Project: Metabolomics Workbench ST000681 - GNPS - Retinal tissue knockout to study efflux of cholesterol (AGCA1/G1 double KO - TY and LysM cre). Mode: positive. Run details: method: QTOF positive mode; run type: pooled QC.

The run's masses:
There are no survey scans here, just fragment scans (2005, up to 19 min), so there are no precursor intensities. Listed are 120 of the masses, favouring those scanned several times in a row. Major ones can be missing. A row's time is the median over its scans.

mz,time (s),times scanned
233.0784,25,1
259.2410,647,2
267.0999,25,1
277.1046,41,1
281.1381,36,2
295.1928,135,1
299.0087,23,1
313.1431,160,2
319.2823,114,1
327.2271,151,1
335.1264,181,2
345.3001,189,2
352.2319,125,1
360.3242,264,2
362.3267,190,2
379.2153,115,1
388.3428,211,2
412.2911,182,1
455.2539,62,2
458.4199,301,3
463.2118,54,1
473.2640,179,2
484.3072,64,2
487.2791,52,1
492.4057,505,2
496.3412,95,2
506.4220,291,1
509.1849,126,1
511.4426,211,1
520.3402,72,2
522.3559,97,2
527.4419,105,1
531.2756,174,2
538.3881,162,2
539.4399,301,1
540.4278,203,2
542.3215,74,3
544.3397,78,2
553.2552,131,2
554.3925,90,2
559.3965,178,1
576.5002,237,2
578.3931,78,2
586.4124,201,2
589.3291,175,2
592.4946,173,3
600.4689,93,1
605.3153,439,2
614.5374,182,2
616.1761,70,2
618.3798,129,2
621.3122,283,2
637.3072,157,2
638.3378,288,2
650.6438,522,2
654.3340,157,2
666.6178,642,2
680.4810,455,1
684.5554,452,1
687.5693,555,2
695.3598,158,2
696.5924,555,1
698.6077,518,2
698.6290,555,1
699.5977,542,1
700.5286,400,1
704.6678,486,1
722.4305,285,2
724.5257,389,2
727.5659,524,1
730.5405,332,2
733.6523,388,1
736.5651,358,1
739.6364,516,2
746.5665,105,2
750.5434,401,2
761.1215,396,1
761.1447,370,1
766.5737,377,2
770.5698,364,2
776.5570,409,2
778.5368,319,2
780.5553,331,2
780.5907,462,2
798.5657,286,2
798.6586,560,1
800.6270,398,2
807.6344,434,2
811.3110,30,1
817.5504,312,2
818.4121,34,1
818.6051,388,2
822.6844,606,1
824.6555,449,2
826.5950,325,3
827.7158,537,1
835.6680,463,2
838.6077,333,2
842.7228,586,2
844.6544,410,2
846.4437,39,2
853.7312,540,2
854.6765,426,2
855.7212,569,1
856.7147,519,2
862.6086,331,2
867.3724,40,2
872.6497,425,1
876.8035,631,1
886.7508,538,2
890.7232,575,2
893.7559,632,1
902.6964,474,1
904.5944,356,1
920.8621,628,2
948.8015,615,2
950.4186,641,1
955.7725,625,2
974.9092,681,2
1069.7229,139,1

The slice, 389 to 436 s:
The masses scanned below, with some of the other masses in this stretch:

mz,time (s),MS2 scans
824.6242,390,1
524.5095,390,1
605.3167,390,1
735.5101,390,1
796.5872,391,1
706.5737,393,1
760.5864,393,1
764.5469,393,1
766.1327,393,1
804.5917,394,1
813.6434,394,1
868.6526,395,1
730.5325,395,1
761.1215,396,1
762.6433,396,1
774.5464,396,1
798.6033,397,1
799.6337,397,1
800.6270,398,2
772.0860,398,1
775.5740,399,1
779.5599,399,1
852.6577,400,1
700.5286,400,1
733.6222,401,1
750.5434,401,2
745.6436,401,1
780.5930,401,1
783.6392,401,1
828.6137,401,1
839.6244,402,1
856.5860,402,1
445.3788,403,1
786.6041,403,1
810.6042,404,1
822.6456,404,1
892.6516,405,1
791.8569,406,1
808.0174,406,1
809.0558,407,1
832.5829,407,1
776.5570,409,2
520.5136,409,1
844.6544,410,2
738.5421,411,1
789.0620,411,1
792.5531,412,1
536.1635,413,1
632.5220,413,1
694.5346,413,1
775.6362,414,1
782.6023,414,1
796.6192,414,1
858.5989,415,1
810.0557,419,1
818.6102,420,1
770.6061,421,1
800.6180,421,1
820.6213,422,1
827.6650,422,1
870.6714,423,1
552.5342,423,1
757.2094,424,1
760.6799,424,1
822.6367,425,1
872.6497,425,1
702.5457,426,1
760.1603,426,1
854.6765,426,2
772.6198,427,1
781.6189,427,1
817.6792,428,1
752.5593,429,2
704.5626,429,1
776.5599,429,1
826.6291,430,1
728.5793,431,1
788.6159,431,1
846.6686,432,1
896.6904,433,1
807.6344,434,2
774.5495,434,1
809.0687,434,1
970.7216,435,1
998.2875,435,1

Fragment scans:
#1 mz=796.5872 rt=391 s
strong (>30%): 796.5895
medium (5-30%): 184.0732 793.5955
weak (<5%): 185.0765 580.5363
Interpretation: Composition C45H83NO8P+; not identified further. (p = 0.99).
Peak formulas, by exact mass:
  m/z 184.0732 C5H15NO4P+
  m/z 796.5895 C45H83NO8P+ (precursor)

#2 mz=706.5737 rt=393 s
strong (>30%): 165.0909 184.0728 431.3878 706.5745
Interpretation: Level 3: PC O-31:0 | C39H80NO7P | [M+H]+.
Peak formulas, by exact mass:
  m/z 165.0909 C10H13O2+
  m/z 184.0728 C5H15NO4P+
  m/z 706.5745 C39H81NO7P+ (precursor)

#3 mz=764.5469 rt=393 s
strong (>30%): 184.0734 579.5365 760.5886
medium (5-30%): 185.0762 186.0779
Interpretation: PS 34:0, C40H78NO10P, [M+H]+; phosphatidylserine by its class-specific fragments. Sum composition; the individual chains are not resolved.
Peak formulas, by exact mass:
  m/z 579.5365 C37H71O4+

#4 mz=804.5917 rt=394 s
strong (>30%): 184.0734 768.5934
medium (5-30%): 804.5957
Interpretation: Ion formula probably C47H83NO7P+.

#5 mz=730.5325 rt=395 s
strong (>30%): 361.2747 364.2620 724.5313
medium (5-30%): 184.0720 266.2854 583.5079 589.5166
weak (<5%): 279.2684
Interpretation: Composition C40H77NO8P+; not identified further. (p = 0.96).
Peak formulas, by exact mass:
  m/z 184.0720 C5H15NO4P+
  m/z 266.2854 C18H36N+
  m/z 279.2684 C19H35O+
  m/z 361.2747 C23H37O3+
  m/z 583.5079 C39H67O3+
  m/z 589.5166 C38H69O4+

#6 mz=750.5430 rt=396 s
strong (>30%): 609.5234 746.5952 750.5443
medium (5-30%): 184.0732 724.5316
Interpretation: Ion formula probably C43H77NO7P+. A better scan would help confirm this.

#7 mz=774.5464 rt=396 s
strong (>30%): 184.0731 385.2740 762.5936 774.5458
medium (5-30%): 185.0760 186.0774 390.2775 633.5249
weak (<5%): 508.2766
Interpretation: Composition C45H77NO7P+; not identified further. (p = 0.99).
Peak formulas, by exact mass:
  m/z 184.0731 C5H15NO4P+
  m/z 385.2740 C25H37O3+
  m/z 633.5249 C43H69O3+
  m/z 774.5458 C45H77NO7P+ (precursor)

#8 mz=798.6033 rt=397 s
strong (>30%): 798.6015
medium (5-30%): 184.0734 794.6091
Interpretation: Likely formula C45H84NO8P ([M+H]+, ion C45H85NO8P+). (p = 0.81). Class: Glycerophospholipids.
Peak formulas, by exact mass:
  m/z 184.0734 C5H15NO4P+
  m/z 798.6015 C45H85NO8P+ (precursor)

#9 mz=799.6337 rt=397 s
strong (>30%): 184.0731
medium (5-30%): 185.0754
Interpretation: Ion formula probably C45H88N2O7P+. (p = 0.89).
Peak formulas, by exact mass:
  m/z 184.0731 C5H15NO4P+

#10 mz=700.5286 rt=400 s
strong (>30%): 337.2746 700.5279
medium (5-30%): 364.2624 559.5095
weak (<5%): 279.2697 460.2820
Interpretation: Composition C39H75NO7P+; not identified further. (p = 1.00).
Peak formulas, by exact mass:
  m/z 279.2697 C19H35O+
  m/z 337.2746 C21H37O3+
  m/z 460.2820 C23H43NO6P+
  m/z 559.5095 C37H67O3+
  m/z 700.5279 C39H75NO7P+ (precursor)

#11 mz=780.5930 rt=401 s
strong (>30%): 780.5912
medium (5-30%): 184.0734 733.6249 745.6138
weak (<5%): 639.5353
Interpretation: Ion formula probably C45H83NO7P+.

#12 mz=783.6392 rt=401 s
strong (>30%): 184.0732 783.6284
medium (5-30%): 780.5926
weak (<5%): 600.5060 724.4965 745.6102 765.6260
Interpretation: Fragments are those of a sphingomyelin. Mass fits SM 40:3;O2, C45H87N2O6P, as [M+H]+.
Peak formulas, by exact mass:
  m/z 184.0732 C5H15NO4P+
  m/z 765.6260 C45H86N2O5P+ loss of H2O
  m/z 783.6284 C45H88N2O6P+ (precursor)

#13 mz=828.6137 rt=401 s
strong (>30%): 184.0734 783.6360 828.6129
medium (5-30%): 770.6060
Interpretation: Ion formula probably C46H87NO9P+.

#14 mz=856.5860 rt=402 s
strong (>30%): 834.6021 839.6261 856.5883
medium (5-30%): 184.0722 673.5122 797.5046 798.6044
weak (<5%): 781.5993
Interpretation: Ion formula probably C48H84NNaO8P+. This ion alone may not settle the call.

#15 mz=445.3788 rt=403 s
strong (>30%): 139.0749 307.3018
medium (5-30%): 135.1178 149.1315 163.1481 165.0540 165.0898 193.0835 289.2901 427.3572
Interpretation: By mass alone: 163.1481 C12H19+. Formula: undetermined. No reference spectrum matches.

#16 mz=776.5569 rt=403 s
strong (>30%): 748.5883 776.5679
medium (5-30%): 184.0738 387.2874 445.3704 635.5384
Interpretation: Ion formula probably C45H79NO7P+. A better scan would help confirm this. Some main peaks are unassigned, so the spectrum may be mixed.

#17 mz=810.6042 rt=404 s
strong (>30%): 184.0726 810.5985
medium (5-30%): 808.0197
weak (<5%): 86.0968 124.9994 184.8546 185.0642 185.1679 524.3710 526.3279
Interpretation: Level 3: PC 38:4 | C46H84NO8P | [M+H]+.
Peak formulas, by exact mass:
  m/z 86.0968 C5H12N+
  m/z 124.9994 C2H6O4P+
  m/z 184.0726 C5H15NO4P+
  m/z 524.3710 C26H55NO7P+
  m/z 526.3279 C28H49NO6P+
  m/z 810.5985 C46H85NO8P+ (precursor)

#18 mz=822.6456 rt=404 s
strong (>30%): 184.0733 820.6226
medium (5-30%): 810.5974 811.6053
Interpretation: Ion formula probably C48H89NO7P+.

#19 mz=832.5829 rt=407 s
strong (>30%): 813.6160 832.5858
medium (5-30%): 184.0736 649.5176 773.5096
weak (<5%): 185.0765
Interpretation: Appears at about the same time as scan 17, and together they fit one molecule, C46H84NO8P, as [M+H]+ there and [M+Na]+ here. The ion is then C46H84NNaO8P+.

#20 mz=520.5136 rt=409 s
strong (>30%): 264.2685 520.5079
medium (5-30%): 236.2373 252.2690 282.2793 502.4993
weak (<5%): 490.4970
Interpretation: Probably Cer 34:1;O2, C34H67NO3, as [M+H-H2O]+. (p = 0.73).
Peak formulas, by exact mass:
  m/z 236.2373 C16H30N+
  m/z 252.2690 C17H34N+
  m/z 264.2685 C18H34N+
  m/z 282.2793 C18H36NO+
  m/z 490.4970 C33H64NO+ loss of CH2O
  m/z 502.4993 C34H64NO+ loss of H2O
  m/z 520.5079 C34H66NO2+ (precursor)

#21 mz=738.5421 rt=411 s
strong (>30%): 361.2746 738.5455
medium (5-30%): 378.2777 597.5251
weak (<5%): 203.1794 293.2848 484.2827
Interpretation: Composition C42H77NO7P+; not identified further. (p = 1.00).
Peak formulas, by exact mass:
  m/z 203.1794 C15H23+
  m/z 293.2848 C20H37O+
  m/z 361.2746 C23H37O3+
  m/z 484.2827 C25H43NO6P+
  m/z 597.5251 C40H69O3+
  m/z 738.5455 C42H77NO7P+ (precursor)

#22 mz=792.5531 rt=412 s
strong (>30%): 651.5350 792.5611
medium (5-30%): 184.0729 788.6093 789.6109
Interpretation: Level 4: C45H79NO8P+.
Peak formulas, by exact mass:
  m/z 184.0729 C5H15NO4P+
  m/z 651.5350 C43H71O4+
  m/z 792.5611 C45H79NO8P+ (precursor)

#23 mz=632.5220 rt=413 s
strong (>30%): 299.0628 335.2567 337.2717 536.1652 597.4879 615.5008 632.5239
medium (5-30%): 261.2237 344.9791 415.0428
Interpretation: Level 3: DG 18:2_18:3 | C39H66O5 | [M+NH4]+.
Peak formulas, by exact mass:
  m/z 335.2567 C21H35O3+
  m/z 337.2717 C21H37O3+
  m/z 597.4879 C39H65O4+ loss of H2O + NH3
  m/z 615.5008 C39H67O5+ loss of NH3
  m/z 632.5239 C39H70NO5+ (precursor)

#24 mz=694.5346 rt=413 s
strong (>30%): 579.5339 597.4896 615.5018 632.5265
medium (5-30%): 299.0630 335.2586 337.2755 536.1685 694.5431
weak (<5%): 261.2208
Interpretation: Ion formula probably C37H77NO8P+. A better scan would help confirm this.

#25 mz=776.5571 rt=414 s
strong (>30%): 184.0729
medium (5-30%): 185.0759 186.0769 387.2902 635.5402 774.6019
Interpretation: Composition C45H79NO7P+; not identified further. (p = 0.95).
Peak formulas, by exact mass:
  m/z 184.0729 C5H15NO4P+
  m/z 387.2902 C25H39O3+
  m/z 635.5402 C43H71O3+

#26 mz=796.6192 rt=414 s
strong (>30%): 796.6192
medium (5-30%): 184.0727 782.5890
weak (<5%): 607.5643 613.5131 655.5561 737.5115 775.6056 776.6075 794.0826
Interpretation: [M+H]+ of PC O-38:4, C46H86NO7P (rule-based lipid annotation).
Peak formulas, by exact mass:
  m/z 184.0727 C5H15NO4P+
  m/z 607.5643 C39H75O4+
  m/z 796.6192 C46H87NO7P+ (precursor)

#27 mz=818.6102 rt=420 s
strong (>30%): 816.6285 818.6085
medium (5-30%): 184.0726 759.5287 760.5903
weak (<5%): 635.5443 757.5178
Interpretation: Ion formula probably C48H85NO7P+. A better scan would help confirm this.

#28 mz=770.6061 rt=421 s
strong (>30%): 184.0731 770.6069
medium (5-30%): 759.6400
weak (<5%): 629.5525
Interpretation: Lipid: PC O-36:3 (C44H84NO7P, [M+H]+).
Peak formulas, by exact mass:
  m/z 184.0731 C5H15NO4P+
  m/z 629.5525 C41H73O4+
  m/z 770.6069 C44H85NO7P+ (precursor)

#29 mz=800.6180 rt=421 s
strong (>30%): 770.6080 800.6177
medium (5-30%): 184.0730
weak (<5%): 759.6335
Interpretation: Likely formula C45H86NO8P ([M+H]+, ion C45H87NO8P+). (p = 0.89).
Peak formulas, by exact mass:
  m/z 184.0730 C5H15NO4P+
  m/z 770.6080 C44H85NO7P+ loss of CH2O
  m/z 800.6177 C45H87NO8P+ (precursor)

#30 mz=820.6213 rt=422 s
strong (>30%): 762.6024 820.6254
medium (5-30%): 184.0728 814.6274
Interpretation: Composition C48H87NO7P+; not identified further.

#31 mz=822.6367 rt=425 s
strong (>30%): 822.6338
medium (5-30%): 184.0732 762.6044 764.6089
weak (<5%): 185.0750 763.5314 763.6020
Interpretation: Level 3: PC O-40:5 | C48H88NO7P | [M+H]+.
Peak formulas, by exact mass:
  m/z 184.0732 C5H15NO4P+
  m/z 763.6020 C46H84O6P+ loss of C2H5NO
  m/z 764.6089 C46H85O6P+•
  m/z 822.6338 C48H89NO7P+ (precursor)

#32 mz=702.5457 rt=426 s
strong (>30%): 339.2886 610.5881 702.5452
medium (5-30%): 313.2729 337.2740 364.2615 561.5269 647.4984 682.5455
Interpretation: Ion formula probably C39H77NO7P+.

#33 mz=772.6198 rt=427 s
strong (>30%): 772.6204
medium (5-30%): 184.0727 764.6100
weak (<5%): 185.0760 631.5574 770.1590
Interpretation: Lipid: PC O-36:2 (C44H86NO7P, [M+H]+). Sum composition; the individual chains are not resolved.
Peak formulas, by exact mass:
  m/z 184.0727 C5H15NO4P+
  m/z 772.6204 C44H87NO7P+ (precursor)

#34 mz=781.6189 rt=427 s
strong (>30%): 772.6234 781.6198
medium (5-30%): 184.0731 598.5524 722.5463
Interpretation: Composition C43H87N2NaO6P+; not identified further.

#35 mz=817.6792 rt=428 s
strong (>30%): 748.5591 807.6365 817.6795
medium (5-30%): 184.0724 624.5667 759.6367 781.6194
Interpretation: Ion formula probably C46H94N2O7P+. Some main peaks are unassigned, so the spectrum may be mixed.

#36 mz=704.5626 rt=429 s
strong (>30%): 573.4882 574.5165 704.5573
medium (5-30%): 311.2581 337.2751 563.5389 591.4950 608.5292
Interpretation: Precursor loses C2H8NO4P to 563.5389. Ranked ion formulas (unconfirmed): C39H79NO7P+ 0.38; C46H74NO4+ 0.19. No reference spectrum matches.

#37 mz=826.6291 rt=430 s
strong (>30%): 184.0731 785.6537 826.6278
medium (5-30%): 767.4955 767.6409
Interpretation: Ion formula probably C47H89NO8P+.

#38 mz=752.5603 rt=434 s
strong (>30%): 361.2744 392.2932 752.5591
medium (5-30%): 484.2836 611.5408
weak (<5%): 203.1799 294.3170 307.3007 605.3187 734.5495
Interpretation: Composition C43H79NO7P+; not identified further. (p = 0.99).
Peak formulas, by exact mass:
  m/z 203.1799 C15H23+
  m/z 294.3170 C20H40N+
  m/z 307.3007 C21H39O+
  m/z 361.2744 C23H37O3+
  m/z 484.2836 C25H43NO6P+
  m/z 611.5408 C41H71O3+
  m/z 734.5495 C43H77NO6P+ loss of H2O
  m/z 752.5591 C43H79NO7P+ (precursor)

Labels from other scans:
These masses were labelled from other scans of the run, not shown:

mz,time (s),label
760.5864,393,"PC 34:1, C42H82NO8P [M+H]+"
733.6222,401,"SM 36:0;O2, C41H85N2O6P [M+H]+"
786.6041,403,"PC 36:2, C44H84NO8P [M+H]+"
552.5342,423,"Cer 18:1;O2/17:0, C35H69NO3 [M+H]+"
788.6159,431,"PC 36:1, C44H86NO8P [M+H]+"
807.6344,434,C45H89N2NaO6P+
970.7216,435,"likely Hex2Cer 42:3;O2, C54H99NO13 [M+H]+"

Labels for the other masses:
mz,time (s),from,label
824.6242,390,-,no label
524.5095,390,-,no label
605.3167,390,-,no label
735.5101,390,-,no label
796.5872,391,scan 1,C45H83NO8P+
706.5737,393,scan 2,"PC O-31:0, C39H80NO7P [M+H]+"
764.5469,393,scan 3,"PS 34:0, C40H78NO10P [M+H]+"
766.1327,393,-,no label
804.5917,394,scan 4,tentatively C47H83NO7P+
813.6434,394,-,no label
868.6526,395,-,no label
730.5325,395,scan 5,C40H77NO8P+
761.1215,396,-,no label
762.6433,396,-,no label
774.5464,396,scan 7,C45H77NO7P+
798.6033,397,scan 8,probably C45H84NO8P [M+H]+
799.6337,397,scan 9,tentatively C45H88N2O7P+
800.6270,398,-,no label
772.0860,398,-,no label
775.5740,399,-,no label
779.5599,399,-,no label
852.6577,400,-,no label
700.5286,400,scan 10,C39H75NO7P+
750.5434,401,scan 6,tentatively C43H77NO7P+
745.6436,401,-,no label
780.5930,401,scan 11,tentatively C45H83NO7P+
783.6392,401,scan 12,"SM 40:3;O2, C45H87N2O6P [M+H]+"
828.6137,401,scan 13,tentatively C46H87NO9P+
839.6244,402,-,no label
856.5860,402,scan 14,tentatively C48H84NNaO8P+
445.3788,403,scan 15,no label
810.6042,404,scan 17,"PC 38:4, C46H84NO8P [M+H]+"
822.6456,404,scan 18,tentatively C48H89NO7P+
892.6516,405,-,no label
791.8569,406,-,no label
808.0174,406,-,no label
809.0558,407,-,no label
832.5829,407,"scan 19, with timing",probably [M+Na]+ of the molecule that gives 810.6042 (PC 38:4)
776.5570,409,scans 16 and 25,tentatively C45H79NO7P+ (the spectrum may be mixed)
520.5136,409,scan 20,"likely Cer 34:1;O2, C34H67NO3 [M+H-H2O]+"
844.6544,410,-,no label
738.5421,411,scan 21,C42H77NO7P+
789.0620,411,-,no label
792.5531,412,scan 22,C45H79NO8P+
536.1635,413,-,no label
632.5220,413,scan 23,"DG 18:2_18:3, C39H66O5 [M+NH4]+"
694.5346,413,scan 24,tentatively C37H77NO8P+
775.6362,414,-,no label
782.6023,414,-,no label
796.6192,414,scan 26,"PC O-38:4, C46H86NO7P [M+H]+"
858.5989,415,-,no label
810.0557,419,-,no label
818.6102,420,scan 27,tentatively C48H85NO7P+
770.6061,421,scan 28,"PC O-36:3, C44H84NO7P [M+H]+"
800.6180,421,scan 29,probably C45H86NO8P [M+H]+
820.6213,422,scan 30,probably C48H87NO7P+
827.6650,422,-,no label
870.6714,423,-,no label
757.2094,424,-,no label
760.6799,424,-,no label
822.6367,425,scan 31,"PC O-40:5, C48H88NO7P [M+H]+"
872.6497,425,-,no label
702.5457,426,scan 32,tentatively C39H77NO7P+
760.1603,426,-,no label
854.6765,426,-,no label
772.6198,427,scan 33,"PC O-36:2, C44H86NO7P [M+H]+"
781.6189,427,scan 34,probably C43H87N2NaO6P+
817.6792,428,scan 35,tentatively C46H94N2O7P+ (the spectrum may be mixed)
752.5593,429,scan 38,C43H79NO7P+
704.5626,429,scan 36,no label
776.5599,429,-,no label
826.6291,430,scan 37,tentatively C47H89NO8P+
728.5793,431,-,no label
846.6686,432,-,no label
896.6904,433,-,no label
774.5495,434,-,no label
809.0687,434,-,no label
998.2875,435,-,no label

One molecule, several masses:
- At 404 s, 2 masses probably come from one molecule, PC 38:4 (C46H84NO8P): 810.6042 [M+H]+ and 832.5829 [M+Na]+.